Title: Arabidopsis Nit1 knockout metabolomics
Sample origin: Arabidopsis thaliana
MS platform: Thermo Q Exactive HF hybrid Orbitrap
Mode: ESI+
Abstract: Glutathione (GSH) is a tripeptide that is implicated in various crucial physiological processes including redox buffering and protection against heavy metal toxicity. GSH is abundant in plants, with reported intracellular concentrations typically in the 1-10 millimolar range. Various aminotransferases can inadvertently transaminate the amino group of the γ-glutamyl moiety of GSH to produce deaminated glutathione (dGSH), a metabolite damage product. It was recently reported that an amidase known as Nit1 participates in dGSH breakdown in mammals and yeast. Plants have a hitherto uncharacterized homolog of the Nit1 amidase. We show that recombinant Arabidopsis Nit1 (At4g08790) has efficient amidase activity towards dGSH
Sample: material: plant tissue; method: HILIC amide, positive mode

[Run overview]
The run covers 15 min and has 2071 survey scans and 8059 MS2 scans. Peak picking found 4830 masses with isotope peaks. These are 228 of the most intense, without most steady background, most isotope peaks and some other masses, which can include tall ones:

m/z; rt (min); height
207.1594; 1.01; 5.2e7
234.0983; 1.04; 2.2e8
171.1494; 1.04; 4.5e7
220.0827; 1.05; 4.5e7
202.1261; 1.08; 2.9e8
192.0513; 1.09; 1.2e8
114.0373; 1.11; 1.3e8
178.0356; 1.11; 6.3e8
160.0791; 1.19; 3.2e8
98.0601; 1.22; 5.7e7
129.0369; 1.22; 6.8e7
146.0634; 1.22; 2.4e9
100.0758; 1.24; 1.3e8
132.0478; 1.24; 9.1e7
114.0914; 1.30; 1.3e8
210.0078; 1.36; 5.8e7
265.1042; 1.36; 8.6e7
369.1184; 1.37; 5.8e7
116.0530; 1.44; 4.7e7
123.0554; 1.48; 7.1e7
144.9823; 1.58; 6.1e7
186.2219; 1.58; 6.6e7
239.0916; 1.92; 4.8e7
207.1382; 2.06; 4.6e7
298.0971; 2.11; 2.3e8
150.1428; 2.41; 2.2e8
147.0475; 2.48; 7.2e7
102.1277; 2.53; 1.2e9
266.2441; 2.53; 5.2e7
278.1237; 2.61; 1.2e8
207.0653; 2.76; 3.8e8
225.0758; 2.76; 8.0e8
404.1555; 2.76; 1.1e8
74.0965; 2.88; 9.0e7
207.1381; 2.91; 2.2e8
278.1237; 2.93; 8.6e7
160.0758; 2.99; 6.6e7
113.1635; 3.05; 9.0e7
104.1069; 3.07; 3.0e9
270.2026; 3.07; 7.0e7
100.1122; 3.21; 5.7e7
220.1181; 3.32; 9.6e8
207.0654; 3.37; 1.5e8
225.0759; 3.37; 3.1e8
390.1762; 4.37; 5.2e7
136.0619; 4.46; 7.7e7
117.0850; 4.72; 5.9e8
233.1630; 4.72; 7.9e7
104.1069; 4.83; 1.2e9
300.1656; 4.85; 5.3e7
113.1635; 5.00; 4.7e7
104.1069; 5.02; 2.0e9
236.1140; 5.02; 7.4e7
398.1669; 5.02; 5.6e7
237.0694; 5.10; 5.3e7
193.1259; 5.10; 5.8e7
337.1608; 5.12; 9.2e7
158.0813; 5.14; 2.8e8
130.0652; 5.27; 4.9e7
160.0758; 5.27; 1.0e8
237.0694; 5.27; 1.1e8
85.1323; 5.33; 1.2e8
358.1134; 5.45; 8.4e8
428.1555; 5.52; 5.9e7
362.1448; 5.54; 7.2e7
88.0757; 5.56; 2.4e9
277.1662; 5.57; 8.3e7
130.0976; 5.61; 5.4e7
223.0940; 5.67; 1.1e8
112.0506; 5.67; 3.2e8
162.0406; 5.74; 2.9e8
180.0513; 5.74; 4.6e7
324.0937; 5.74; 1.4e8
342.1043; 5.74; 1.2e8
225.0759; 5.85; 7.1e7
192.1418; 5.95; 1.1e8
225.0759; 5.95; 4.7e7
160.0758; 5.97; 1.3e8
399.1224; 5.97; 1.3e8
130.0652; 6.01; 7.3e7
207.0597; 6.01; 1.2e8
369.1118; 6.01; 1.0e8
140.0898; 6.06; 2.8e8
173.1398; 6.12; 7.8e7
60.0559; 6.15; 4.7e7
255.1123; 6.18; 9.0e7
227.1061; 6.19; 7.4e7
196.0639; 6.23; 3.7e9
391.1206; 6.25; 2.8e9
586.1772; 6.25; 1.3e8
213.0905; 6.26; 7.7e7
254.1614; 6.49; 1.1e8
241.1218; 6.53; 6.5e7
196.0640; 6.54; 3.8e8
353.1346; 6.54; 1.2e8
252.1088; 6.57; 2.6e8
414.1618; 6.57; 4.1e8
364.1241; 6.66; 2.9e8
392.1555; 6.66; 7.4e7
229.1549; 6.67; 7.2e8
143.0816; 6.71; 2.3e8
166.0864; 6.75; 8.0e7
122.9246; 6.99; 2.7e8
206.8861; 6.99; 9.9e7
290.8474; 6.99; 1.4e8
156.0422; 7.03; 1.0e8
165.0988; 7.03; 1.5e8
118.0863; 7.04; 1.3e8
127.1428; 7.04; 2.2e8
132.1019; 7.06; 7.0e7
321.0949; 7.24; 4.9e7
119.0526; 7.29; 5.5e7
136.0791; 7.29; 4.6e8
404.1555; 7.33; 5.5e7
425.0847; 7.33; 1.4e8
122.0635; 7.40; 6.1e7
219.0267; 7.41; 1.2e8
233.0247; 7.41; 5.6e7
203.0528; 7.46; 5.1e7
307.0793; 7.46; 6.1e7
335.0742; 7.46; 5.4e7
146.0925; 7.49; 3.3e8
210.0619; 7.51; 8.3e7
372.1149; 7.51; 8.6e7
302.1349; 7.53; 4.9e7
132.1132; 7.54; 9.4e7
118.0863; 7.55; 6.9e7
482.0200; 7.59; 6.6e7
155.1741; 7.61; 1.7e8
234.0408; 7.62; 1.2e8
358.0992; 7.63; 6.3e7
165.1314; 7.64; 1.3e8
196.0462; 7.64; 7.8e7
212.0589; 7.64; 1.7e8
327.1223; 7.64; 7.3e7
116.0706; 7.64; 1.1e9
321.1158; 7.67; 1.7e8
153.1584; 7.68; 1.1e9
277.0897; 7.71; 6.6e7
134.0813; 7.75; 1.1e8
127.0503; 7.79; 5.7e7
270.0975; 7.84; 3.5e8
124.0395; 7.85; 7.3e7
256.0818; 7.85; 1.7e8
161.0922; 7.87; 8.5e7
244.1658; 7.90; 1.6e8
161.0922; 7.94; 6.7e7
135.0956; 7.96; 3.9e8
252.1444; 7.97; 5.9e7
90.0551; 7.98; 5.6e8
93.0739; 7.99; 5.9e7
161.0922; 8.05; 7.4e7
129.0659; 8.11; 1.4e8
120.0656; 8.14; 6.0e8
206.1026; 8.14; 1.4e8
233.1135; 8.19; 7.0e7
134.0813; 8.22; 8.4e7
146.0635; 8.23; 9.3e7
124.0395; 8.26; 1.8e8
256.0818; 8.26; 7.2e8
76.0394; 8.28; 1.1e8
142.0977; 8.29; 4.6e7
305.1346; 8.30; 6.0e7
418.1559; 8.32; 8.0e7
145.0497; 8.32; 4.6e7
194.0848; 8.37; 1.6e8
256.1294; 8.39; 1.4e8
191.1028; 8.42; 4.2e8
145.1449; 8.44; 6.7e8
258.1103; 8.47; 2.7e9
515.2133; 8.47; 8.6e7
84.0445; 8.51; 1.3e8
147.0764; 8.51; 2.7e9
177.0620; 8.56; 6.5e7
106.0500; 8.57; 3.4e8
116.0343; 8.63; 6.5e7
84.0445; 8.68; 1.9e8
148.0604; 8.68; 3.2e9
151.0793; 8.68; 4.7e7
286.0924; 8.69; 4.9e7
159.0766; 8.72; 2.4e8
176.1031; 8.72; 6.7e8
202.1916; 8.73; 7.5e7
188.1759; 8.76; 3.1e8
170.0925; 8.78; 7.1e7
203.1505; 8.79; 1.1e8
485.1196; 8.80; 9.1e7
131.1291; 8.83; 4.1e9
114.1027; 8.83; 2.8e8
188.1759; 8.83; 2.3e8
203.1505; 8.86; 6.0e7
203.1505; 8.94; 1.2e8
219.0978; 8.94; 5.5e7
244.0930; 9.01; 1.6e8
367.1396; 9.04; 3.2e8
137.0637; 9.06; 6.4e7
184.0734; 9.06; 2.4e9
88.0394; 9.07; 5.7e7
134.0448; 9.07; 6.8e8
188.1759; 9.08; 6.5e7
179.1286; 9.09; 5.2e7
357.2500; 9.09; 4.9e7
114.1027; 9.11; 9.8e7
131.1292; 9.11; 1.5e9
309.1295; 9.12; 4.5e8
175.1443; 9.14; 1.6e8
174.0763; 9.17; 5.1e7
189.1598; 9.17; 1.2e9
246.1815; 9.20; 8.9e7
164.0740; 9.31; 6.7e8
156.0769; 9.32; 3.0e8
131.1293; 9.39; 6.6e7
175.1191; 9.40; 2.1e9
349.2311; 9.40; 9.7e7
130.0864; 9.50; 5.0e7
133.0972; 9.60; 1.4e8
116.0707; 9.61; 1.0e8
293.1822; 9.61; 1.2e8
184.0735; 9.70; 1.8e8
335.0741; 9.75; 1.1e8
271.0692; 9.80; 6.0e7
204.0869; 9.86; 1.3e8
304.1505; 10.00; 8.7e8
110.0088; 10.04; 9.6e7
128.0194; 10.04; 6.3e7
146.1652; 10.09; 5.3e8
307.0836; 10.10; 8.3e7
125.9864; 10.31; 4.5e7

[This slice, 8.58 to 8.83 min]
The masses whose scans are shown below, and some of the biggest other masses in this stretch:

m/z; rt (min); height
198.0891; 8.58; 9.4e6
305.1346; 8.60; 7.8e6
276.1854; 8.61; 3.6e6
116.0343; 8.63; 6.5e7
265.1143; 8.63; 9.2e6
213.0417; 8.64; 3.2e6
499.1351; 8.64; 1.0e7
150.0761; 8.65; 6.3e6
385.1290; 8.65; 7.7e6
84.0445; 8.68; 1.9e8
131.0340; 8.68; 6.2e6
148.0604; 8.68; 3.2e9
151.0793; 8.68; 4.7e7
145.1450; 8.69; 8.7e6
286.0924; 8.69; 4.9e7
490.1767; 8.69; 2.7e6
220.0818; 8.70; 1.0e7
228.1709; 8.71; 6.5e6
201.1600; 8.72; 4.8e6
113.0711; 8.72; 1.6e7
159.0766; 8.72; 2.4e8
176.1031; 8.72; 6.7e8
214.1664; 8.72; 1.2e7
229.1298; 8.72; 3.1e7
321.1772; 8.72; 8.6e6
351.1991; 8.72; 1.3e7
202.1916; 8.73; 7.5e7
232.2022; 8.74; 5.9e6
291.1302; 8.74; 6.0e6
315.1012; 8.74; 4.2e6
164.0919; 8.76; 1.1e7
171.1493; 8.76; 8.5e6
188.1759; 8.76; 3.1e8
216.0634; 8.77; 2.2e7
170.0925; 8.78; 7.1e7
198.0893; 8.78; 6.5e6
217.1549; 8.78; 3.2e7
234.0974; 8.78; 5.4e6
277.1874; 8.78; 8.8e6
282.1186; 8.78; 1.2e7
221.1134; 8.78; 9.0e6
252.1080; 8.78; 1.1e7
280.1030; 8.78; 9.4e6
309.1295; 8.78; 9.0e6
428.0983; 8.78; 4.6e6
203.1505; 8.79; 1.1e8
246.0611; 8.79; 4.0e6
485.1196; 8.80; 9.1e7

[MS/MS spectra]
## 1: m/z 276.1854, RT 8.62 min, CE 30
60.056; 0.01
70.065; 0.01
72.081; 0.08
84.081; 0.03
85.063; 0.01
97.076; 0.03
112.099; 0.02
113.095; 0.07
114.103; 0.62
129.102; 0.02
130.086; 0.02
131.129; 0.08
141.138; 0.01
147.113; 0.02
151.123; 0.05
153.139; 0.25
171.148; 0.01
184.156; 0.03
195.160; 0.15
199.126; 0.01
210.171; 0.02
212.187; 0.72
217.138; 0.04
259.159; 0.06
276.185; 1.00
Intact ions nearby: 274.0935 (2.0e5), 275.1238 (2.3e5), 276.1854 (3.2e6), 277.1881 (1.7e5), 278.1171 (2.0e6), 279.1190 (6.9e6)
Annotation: Tentative composition C11H26N5OS+.
Peak formulas, by exact mass:
72.081: C4H10N+
97.076: C5H9N2+
114.103: C5H12N3+
131.129: C5H15N4+
151.123: C9H15N2+
153.139: C9H17N2+
184.156: C8H18N5+
195.160: C10H19N4+
212.187: C10H22N5+
217.138: C10H21N2OS+
259.159: C11H23N4OS+
276.185: precursor

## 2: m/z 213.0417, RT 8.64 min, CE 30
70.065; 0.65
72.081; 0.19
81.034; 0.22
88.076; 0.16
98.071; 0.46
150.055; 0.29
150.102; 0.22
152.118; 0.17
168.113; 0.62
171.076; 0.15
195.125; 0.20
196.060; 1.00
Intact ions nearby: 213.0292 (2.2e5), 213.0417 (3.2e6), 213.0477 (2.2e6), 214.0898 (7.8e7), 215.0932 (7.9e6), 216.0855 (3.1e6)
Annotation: Small ions: 81.034 C5H5O+, 70.065 C4H8N+. No formula scored well. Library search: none.

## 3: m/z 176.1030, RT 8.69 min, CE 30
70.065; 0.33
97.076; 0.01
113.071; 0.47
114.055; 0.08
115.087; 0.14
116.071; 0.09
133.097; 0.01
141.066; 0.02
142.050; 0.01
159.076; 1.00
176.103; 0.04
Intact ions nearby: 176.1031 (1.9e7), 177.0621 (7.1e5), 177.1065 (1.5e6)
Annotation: Neutral formula C6H13N3O3 ([M+H]+); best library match Citrulline, SMILES NC(=O)NCCCC(N)C(=O)O. (Organic acids and derivatives > Carboxylic acids and derivatives).
Peak formulas, by exact mass:
70.065: C4H8N+
97.076: C5H9N2+
113.071: C5H9N2O+
114.055: C5H8NO2+
115.087: C5H11N2O+
116.071: C5H10NO2+ (*CCCC(N)C(=O)O)
133.097: C5H13N2O2+
141.066: C6H9N2O2+
159.076: C6H11N2O3+
176.103: precursor

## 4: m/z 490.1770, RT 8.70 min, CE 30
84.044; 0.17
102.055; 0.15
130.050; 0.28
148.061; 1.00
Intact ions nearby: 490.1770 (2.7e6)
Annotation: Likely magnesium adduct ion: MgC17H30N4O11+.

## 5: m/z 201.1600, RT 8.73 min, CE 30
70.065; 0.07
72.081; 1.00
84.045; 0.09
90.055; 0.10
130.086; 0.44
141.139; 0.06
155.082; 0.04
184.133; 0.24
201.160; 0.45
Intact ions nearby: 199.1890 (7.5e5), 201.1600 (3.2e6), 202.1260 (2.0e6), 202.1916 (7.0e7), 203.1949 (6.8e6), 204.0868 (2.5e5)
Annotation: Tentative composition C10H21N2O2+.
Peak formulas, by exact mass:
70.065: C4H8N+
72.081: C4H10N+
84.045: C4H6NO+
90.055: C3H8NO2+
130.086: C6H12NO2+
141.139: C8H17N2+
184.133: C10H18NO2+
201.160: precursor

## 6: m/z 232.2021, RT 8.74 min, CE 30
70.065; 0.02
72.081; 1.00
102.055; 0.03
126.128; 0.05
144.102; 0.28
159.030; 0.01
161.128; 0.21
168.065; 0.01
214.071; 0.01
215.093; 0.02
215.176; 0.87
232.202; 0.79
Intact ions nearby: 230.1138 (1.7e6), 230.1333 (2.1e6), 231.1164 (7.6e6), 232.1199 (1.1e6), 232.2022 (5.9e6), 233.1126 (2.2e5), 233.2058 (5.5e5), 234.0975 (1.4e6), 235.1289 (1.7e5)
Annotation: Likely formula C11H25N3O2 ([M+H]+, ion C11H26N3O2+).
Candidates for C11H25N3O2 [M+H]+, with the chance of each:
CC(O)C(=O)NCCCCNCCCCN (in silico), p=17%
not listed, p=83%
Peak formulas, by exact mass:
72.081: C4H10N+
126.128: C8H16N+
144.102: C7H14NO2+
161.128: C7H17N2O2+
215.176: C11H23N2O2+
232.202: precursor

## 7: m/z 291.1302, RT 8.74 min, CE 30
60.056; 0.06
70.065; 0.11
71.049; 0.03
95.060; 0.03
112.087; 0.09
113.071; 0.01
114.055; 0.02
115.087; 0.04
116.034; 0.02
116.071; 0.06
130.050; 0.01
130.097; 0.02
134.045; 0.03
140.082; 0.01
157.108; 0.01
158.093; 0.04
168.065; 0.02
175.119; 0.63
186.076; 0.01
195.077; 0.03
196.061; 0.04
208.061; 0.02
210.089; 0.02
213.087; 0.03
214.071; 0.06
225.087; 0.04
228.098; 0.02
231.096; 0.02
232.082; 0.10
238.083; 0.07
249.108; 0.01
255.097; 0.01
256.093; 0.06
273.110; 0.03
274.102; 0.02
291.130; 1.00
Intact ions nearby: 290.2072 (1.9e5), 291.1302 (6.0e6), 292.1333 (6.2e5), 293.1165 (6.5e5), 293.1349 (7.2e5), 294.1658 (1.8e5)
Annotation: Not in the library, but it fragments like 5-carbamimidamido-2-(3-carboxypropanoylamino)pentanoic acid (N=C(N)NCCCC(NC(=O)CCC(=O)O)C(=O)O) offset by +15.9949 = +O. 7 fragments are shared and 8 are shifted. So [M+H]+ of C10H18N4O6. The scaffold is a hypothesis.
Peak formulas, by exact mass:
70.065: C4H8N+
95.060: C5H7N2+
112.087: C5H10N3+
116.071: C5H10NO2+
140.082: C6H10N3O+
158.093: C6H12N3O2+
175.119: C6H15N4O2+
213.087: C9H13N2O4+
214.071: C9H12NO5+
228.098: C9H14N3O4+
232.082: C9H14NO6+
238.083: C10H12N3O4+
256.093: C10H14N3O5+
291.130: precursor

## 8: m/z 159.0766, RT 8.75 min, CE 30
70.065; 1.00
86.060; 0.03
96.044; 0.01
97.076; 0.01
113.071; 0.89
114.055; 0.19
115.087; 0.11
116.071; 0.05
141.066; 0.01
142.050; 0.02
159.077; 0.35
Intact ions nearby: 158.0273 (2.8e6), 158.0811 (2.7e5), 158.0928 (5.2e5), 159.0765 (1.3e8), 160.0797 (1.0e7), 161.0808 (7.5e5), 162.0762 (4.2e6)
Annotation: Elutes with scan 3, and the two masses fit one molecule, C6H13N3O3, as [M+H]+ there and [M+H-NH3]+ here. The ion is then C6H11N2O3+.
Peak formulas, by exact mass:
70.065: C4H8N+
113.071: C5H9N2O+
114.055: C5H8NO2+
115.087: C5H11N2O+
116.071: C5H10NO2+
159.077: precursor

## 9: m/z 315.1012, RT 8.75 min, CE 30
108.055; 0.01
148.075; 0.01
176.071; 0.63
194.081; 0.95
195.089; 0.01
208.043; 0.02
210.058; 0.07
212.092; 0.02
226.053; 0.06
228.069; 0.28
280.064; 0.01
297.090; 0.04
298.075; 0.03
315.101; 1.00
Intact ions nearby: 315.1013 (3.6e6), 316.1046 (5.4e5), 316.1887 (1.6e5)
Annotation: Likely formula C13H18N2O5S ([M+H]+, ion C13H19N2O5S+).
Peak formulas, by exact mass:
176.071: C10H10NO2+
194.081: C10H12NO3+
210.058: C10H12NO2S+
226.053: C10H12NO3S+
228.069: C10H14NO3S+
297.090: C13H17N2O4S+
315.101: precursor

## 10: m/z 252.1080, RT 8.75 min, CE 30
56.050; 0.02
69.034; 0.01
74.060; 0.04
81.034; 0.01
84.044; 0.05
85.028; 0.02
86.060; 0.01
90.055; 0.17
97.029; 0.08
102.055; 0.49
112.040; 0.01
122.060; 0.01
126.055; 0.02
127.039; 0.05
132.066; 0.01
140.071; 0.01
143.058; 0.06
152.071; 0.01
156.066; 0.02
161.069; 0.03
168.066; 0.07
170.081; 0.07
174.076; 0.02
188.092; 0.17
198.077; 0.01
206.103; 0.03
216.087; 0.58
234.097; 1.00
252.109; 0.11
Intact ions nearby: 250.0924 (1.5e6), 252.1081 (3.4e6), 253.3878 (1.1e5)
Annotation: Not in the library, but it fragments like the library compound (O=CC(NCC(O)CO)C(O)C(O)C(O)CO) offset by -2.0157 = -H2. 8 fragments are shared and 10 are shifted. So [M+H]+ of C9H17NO7. The formula is firmer than the structure.
Peak formulas, by exact mass:
74.060: C3H8NO+
84.044: C4H6NO+
85.028: C4H5O2+
86.060: C4H8NO+
90.055: C3H8NO2+
97.029: C5H5O2+
102.055: C4H8NO2+
112.040: C5H6NO2+
126.055: C6H8NO2+
127.039: C6H7O3+
132.066: C5H10NO3+
140.071: C7H10NO2+
152.071: C8H10NO2+
156.066: C7H10NO3+
168.066: C8H10NO3+
170.081: C8H12NO3+
174.076: C7H12NO4+
188.092: C8H14NO4+
198.077: C9H12NO4+
216.087: C9H14NO5+
234.097: C9H16NO6+
252.109: precursor

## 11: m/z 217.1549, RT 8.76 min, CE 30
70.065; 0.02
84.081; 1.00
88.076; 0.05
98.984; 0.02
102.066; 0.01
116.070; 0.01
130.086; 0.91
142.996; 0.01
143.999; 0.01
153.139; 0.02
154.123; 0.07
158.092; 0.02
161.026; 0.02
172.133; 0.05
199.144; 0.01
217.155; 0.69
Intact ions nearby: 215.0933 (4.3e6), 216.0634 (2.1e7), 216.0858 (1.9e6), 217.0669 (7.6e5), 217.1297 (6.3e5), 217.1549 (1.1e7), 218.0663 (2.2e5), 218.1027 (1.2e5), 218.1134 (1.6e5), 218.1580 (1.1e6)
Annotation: Likely formula C10H20N2O3 ([M+H]+, ion C10H21N2O3+). Likely class: Carboxylic acids and derivatives.
Candidates for C10H20N2O3 [M+H]+, with the chance of each:
2-amino-6-morpholin-4-ylhexanoic acid, NC(CCCCN1CCOCC1)C(=O)O, p=6%
NC(CCCCNCCCC=O)C(=O)O (in silico), p=4%
not listed, p=90%
Peak formulas, by exact mass:
84.081: C5H10N+
88.076: C4H10NO+
130.086: C6H12NO2+
154.123: C9H16NO+
172.133: C9H18NO2+
217.155: precursor

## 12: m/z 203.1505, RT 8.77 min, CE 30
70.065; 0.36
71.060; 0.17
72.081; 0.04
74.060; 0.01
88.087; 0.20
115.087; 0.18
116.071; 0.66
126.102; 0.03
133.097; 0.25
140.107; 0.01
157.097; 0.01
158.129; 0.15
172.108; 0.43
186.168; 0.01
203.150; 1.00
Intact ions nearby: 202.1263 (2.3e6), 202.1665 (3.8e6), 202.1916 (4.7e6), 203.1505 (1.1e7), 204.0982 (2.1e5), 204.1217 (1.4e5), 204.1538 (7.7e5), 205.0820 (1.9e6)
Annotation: [M+H]+ of Symmetric dimethylarginine (C8H18N4O2); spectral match. CN=C(NC)NCCCC(N)C(=O)O The isomer N,N-dimethylarginine (CN(C)C(=N)NCCCC(N)C(=O)O) fits about as well. (Organic acids and derivatives / Carboxylic acids and derivatives).
Peak formulas, by exact mass:
70.065: C4H8N+
71.060: C3H7N2+
72.081: C4H10N+
88.087: C3H10N3+
115.087: C5H11N2O+
116.071: C5H10NO2+
126.102: C6H12N3+
133.097: C5H13N2O2+
158.129: C7H16N3O+
172.108: C7H14N3O2+
203.150: precursor

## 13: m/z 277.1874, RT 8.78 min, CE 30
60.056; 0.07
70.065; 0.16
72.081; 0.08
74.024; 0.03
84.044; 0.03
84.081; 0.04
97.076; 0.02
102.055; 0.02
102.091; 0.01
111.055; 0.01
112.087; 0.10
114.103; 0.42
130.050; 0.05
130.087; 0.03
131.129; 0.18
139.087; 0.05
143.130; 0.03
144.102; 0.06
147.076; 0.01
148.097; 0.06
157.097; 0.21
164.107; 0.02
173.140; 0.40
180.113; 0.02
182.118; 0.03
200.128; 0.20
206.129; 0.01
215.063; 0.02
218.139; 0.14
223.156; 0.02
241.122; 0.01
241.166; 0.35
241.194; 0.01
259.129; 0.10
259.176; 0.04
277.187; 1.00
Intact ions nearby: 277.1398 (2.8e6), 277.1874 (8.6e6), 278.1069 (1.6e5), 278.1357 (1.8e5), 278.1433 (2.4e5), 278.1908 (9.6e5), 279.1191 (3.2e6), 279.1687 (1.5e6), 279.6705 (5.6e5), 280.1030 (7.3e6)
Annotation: Likely formula C11H24N4O4 ([M+H]+, ion C11H25N4O4+).
Peak formulas, by exact mass:
70.065: C4H8N+
72.081: C4H10N+
74.024: C2H4NO2+
84.044: C4H6NO+
84.081: C5H10N+
97.076: C5H9N2+
112.087: C5H10N3+
114.103: C5H12N3+
130.050: C5H8NO3+
130.087: C6H12NO2+
131.129: C5H15N4+
139.087: C7H11N2O+
143.130: C6H15N4+
144.102: C7H14NO2+
148.097: C6H14NO3+
157.097: C7H13N2O2+
164.107: C10H14NO+
173.140: C7H17N4O+
182.118: C10H16NO2+
200.128: C10H18NO3+
218.139: C10H20NO4+
223.156: C11H19N4O+
241.166: C11H21N4O2+
277.187: precursor

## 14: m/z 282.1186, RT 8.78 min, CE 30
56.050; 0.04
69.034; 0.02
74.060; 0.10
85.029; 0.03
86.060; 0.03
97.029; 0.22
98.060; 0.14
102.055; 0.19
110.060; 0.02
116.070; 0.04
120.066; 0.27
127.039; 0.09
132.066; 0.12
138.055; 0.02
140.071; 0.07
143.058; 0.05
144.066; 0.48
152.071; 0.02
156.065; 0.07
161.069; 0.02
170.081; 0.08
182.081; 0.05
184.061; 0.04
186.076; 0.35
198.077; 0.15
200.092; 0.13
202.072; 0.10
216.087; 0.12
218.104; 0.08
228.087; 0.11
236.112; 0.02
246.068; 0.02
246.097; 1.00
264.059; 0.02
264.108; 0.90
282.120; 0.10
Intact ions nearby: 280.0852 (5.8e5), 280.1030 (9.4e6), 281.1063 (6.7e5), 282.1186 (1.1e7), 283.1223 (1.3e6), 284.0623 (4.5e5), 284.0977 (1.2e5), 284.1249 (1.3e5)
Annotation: Likely formula C10H19NO8 ([M+H]+, ion C10H20NO8+).
Candidates for C10H19NO8 [M+H]+, with the chance of each:
CC(O)C(NCC1(O)OCC(O)C(O)C1O)C(=O)O, p=9%
CC(O)C(NCC(=O)C(O)C(O)C(O)CO)C(=O)O, p=6%
CC(O)C(NC(C=O)C(O)C(O)C(O)CO)C(=O)O (in silico), p=6%
N-(1-Deoxy-1-fructosyl)threonine, CC(O)C(NCC1(O)OC(CO)C(O)C1O)C(=O)O, p=4%
not listed, p=75%
Peak formulas, by exact mass:
56.050: C3H6N+
74.060: C3H8NO+
97.029: C5H5O2+
98.060: C5H8NO+
102.055: C4H8NO2+
120.066: C4H10NO3+
127.039: C6H7O3+
132.066: C5H10NO3+
140.071: C7H10NO2+
144.066: C6H10NO3+
156.065: C7H10NO3+
170.081: C8H12NO3+
182.081: C9H12NO3+
184.061: C8H10NO4+
186.076: C8H12NO4+
198.077: C9H12NO4+
200.092: C9H14NO4+
202.072: C8H12NO5+
216.087: C9H14NO5+
228.087: C10H14NO5+
246.097: C10H16NO6+
264.108: C10H18NO7+
282.120: precursor

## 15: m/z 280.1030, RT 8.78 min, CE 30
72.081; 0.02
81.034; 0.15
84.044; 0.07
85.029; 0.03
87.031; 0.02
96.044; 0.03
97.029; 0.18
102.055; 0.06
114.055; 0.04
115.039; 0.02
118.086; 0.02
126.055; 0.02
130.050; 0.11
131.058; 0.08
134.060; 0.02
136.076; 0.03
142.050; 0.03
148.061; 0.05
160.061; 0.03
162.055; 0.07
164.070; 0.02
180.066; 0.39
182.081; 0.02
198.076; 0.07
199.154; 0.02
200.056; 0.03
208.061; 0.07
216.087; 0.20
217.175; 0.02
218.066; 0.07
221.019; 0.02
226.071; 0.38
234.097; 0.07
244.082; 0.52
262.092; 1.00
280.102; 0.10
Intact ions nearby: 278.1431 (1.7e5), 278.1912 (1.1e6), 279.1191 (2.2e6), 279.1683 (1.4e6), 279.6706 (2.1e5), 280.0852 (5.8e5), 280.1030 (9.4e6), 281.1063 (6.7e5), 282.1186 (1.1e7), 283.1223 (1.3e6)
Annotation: Likely formula C10H17NO8 ([M+H]+, ion C10H18NO8+). Likely class: Carboxylic acids and derivatives.
Candidates for C10H17NO8 [M+H]+, with the chance of each:
O=C(O)CCC(NCC1(O)OCC(O)C1O)C(=O)O (in silico), p=7%
O=C(O)CCC(NCC(=O)C(O)C(O)CO)C(=O)O (in silico), p=4%
NC(CCC(=O)O)C(=O)OCC1OC(O)C(O)C1O, p=4%
not listed, p=85%
Peak formulas, by exact mass:
81.034: C5H5O+
84.044: C4H6NO+
97.029: C5H5O2+
102.055: C4H8NO2+
130.050: C5H8NO3+
148.061: C5H10NO4+
162.055: C9H8NO2+
180.066: C9H10NO3+
198.076: C9H12NO4+
208.061: C10H10NO4+
216.087: C9H14NO5+
218.066: C8H12NO6+
226.071: C10H12NO5+
234.097: C9H16NO6+
244.082: C10H14NO6+
262.092: C10H16NO7+
280.102: precursor

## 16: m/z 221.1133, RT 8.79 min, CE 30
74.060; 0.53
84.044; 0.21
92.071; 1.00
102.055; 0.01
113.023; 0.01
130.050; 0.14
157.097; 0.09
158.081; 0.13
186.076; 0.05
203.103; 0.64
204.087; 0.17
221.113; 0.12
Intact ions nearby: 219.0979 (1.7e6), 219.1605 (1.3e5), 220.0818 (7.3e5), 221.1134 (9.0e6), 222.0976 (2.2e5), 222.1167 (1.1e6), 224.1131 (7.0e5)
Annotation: Likely formula C8H16N2O5 ([M+H]+, ion C8H17N2O5+). Likely class: Carboxylic acids and derivatives.
Candidates for C8H16N2O5 [M+H]+, with the chance of each:
CC(NC(=O)CCC(N)C(=O)O)C(O)O (in silico), p=14%
NC(CCC(=O)NC(CO)CO)C(=O)O (in silico), p=7%
not listed, p=79%
Peak formulas, by exact mass:
74.060: C3H8NO+
84.044: C4H6NO+
92.071: C3H10NO2+
130.050: C5H8NO3+
157.097: C7H13N2O2+
158.081: C7H12NO3+
186.076: C8H12NO4+
203.103: C8H15N2O4+
204.087: C8H14NO5+
221.113: precursor

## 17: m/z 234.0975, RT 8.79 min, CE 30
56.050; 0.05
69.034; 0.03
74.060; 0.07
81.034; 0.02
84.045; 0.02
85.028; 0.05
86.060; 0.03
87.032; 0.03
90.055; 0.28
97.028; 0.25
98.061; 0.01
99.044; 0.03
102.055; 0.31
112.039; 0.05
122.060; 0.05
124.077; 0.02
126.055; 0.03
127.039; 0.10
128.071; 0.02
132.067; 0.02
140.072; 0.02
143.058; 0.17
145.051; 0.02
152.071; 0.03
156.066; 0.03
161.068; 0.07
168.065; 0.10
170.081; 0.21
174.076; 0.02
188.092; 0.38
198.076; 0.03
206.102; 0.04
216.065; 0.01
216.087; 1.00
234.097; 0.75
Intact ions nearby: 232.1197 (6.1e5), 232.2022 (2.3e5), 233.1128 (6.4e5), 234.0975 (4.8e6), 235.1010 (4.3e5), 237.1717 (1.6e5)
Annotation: Appears at about the same time as scan 10, and the two masses fit one molecule, C9H17NO7, as [M+H]+ there and [M+H-H2O]+ here. The ion is then C9H16NO6+.
Peak formulas, by exact mass:
56.050: C3H6N+
74.060: C3H8NO+
85.028: C4H5O2+
90.055: C3H8NO2+
97.028: C5H5O2+
102.055: C4H8NO2+
112.039: C5H6NO2+
122.060: C7H8NO+
127.039: C6H7O3+
168.065: C8H10NO3+
170.081: C8H12NO3+
188.092: C8H14NO4+
216.087: C9H14NO5+
234.097: precursor

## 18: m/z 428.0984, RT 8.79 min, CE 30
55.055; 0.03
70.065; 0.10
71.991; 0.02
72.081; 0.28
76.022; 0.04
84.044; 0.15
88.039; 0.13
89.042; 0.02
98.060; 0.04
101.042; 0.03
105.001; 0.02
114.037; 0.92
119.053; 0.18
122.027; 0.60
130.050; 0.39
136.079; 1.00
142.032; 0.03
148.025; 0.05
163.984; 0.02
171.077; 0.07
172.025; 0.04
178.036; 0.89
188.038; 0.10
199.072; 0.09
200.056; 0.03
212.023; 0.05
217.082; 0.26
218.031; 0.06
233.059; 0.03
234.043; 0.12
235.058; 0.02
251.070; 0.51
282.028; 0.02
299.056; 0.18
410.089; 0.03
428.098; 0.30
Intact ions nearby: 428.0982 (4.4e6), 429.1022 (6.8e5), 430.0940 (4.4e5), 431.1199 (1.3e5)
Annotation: Likely formula C14H25N3O6S3 ([M+H]+, ion C14H26N3O6S3+). Likely class: Carboxylic acids and derivatives.
Peak formulas, by exact mass:
70.065: C4H8N+
72.081: C4H10N+
84.044: C4H6NO+
88.039: C3H6NO2+
114.037: C5H8NS+
119.053: C5H11OS+
122.027: C3H8NO2S+
130.050: C5H8NO3+
136.079: C5H14NOS+
171.077: C7H11N2O3+
188.038: C7H10NO3S+
199.072: C8H11N2O4+
212.023: C5H10NO6S+
218.031: C8H12NO2S2+
234.043: C8H12NO5S+
299.056: C9H19N2O3S3+
428.098: precursor

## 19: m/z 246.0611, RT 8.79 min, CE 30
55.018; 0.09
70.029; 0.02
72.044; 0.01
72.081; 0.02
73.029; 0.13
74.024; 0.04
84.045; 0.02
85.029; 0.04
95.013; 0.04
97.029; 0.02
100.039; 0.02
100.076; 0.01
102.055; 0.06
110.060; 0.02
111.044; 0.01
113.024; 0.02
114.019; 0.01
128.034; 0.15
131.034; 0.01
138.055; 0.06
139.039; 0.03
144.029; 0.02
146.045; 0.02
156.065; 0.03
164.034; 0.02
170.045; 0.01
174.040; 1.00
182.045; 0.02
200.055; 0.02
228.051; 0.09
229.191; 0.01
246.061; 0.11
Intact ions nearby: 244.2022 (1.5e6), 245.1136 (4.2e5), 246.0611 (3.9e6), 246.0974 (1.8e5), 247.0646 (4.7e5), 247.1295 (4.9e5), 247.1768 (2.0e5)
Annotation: Ion formula C9H12NO7+; adduct and structure open.
Peak formulas, by exact mass:
55.018: C3H3O+
73.029: C3H5O2+
74.024: C2H4NO2+
95.013: C5H3O2+
102.055: C4H8NO2+
128.034: C5H6NO3+
138.055: C7H8NO2+
174.040: C6H8NO5+
228.051: C9H10NO6+
246.061: precursor

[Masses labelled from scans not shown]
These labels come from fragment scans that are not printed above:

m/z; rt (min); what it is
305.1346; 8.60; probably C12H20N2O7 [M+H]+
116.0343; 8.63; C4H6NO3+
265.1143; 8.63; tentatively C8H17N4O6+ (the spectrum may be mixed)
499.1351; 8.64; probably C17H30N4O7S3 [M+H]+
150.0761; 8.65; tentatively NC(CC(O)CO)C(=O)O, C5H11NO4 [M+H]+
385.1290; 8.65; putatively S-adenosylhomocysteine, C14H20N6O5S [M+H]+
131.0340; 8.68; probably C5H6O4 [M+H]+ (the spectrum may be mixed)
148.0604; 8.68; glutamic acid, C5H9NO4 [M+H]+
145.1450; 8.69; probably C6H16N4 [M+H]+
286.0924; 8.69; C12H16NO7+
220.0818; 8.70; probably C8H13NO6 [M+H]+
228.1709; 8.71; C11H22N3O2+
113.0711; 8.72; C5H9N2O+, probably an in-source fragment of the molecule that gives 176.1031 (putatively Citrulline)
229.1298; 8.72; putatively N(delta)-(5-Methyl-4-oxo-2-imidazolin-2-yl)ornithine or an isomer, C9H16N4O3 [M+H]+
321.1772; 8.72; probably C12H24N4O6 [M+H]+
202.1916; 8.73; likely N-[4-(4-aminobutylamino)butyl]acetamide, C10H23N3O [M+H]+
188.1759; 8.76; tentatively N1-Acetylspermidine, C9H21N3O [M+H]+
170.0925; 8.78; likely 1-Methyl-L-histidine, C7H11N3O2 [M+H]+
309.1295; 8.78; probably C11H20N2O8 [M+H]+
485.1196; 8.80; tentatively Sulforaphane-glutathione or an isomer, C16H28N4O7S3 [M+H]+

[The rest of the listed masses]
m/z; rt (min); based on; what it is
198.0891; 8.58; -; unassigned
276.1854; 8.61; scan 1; tentatively C11H26N5OS+
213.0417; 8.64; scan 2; unassigned
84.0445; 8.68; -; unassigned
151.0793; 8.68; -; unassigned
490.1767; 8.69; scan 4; probably a magnesium adduct ion
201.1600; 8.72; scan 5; tentatively C10H21N2O2+
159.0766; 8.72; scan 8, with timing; probably [M+H-NH3]+ of the molecule that gives 176.1031 (putatively Citrulline)
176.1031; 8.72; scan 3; putatively Citrulline, C6H13N3O3 [M+H]+
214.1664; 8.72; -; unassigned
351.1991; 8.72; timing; probably [2M+H]+ of the molecule that gives 176.1031 (putatively Citrulline)
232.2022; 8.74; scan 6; probably C11H25N3O2 [M+H]+
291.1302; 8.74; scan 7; probably C10H18N4O6 [M+H]+
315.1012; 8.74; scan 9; probably C13H18N2O5S [M+H]+
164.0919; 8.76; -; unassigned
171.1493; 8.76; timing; probably [M+H-NH3]+ of the molecule that gives 188.1759 (tentatively N1-Acetylspermidine)
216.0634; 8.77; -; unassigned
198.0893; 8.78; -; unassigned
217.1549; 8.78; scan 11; probably C10H20N2O3 [M+H]+
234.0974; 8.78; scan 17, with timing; probably [M+H-H2O]+ of the molecule that gives 252.1080 (C9H17NO7)
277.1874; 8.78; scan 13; probably C11H24N4O4 [M+H]+
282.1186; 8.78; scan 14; probably C10H19NO8 [M+H]+
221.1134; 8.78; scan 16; probably C8H16N2O5 [M+H]+
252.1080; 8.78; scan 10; probably C9H17NO7 [M+H]+
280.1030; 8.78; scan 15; probably C10H17NO8 [M+H]+
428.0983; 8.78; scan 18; probably C14H25N3O6S3 [M+H]+
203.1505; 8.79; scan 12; putatively Symmetric dimethylarginine or an isomer, C8H18N4O2 [M+H]+
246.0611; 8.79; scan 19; C9H12NO7+

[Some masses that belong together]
- At 8.72 min, 4 masses probably come from one molecule, putatively Citrulline (C6H13N3O3): 176.1031 [M+H]+, 351.1991 [2M+H]+, 159.0766 [M+H-NH3]+ and 113.0711 fragment.
- At 8.76 min, 2 masses probably come from one molecule, tentatively N1-Acetylspermidine (C9H21N3O): 188.1759 [M+H]+ and 171.1493 [M+H-NH3]+.
- At 8.78 min, 2 masses probably come from one molecule, C9H17NO7: 252.1080 [M+H]+ and 234.0974 [M+H-H2O]+.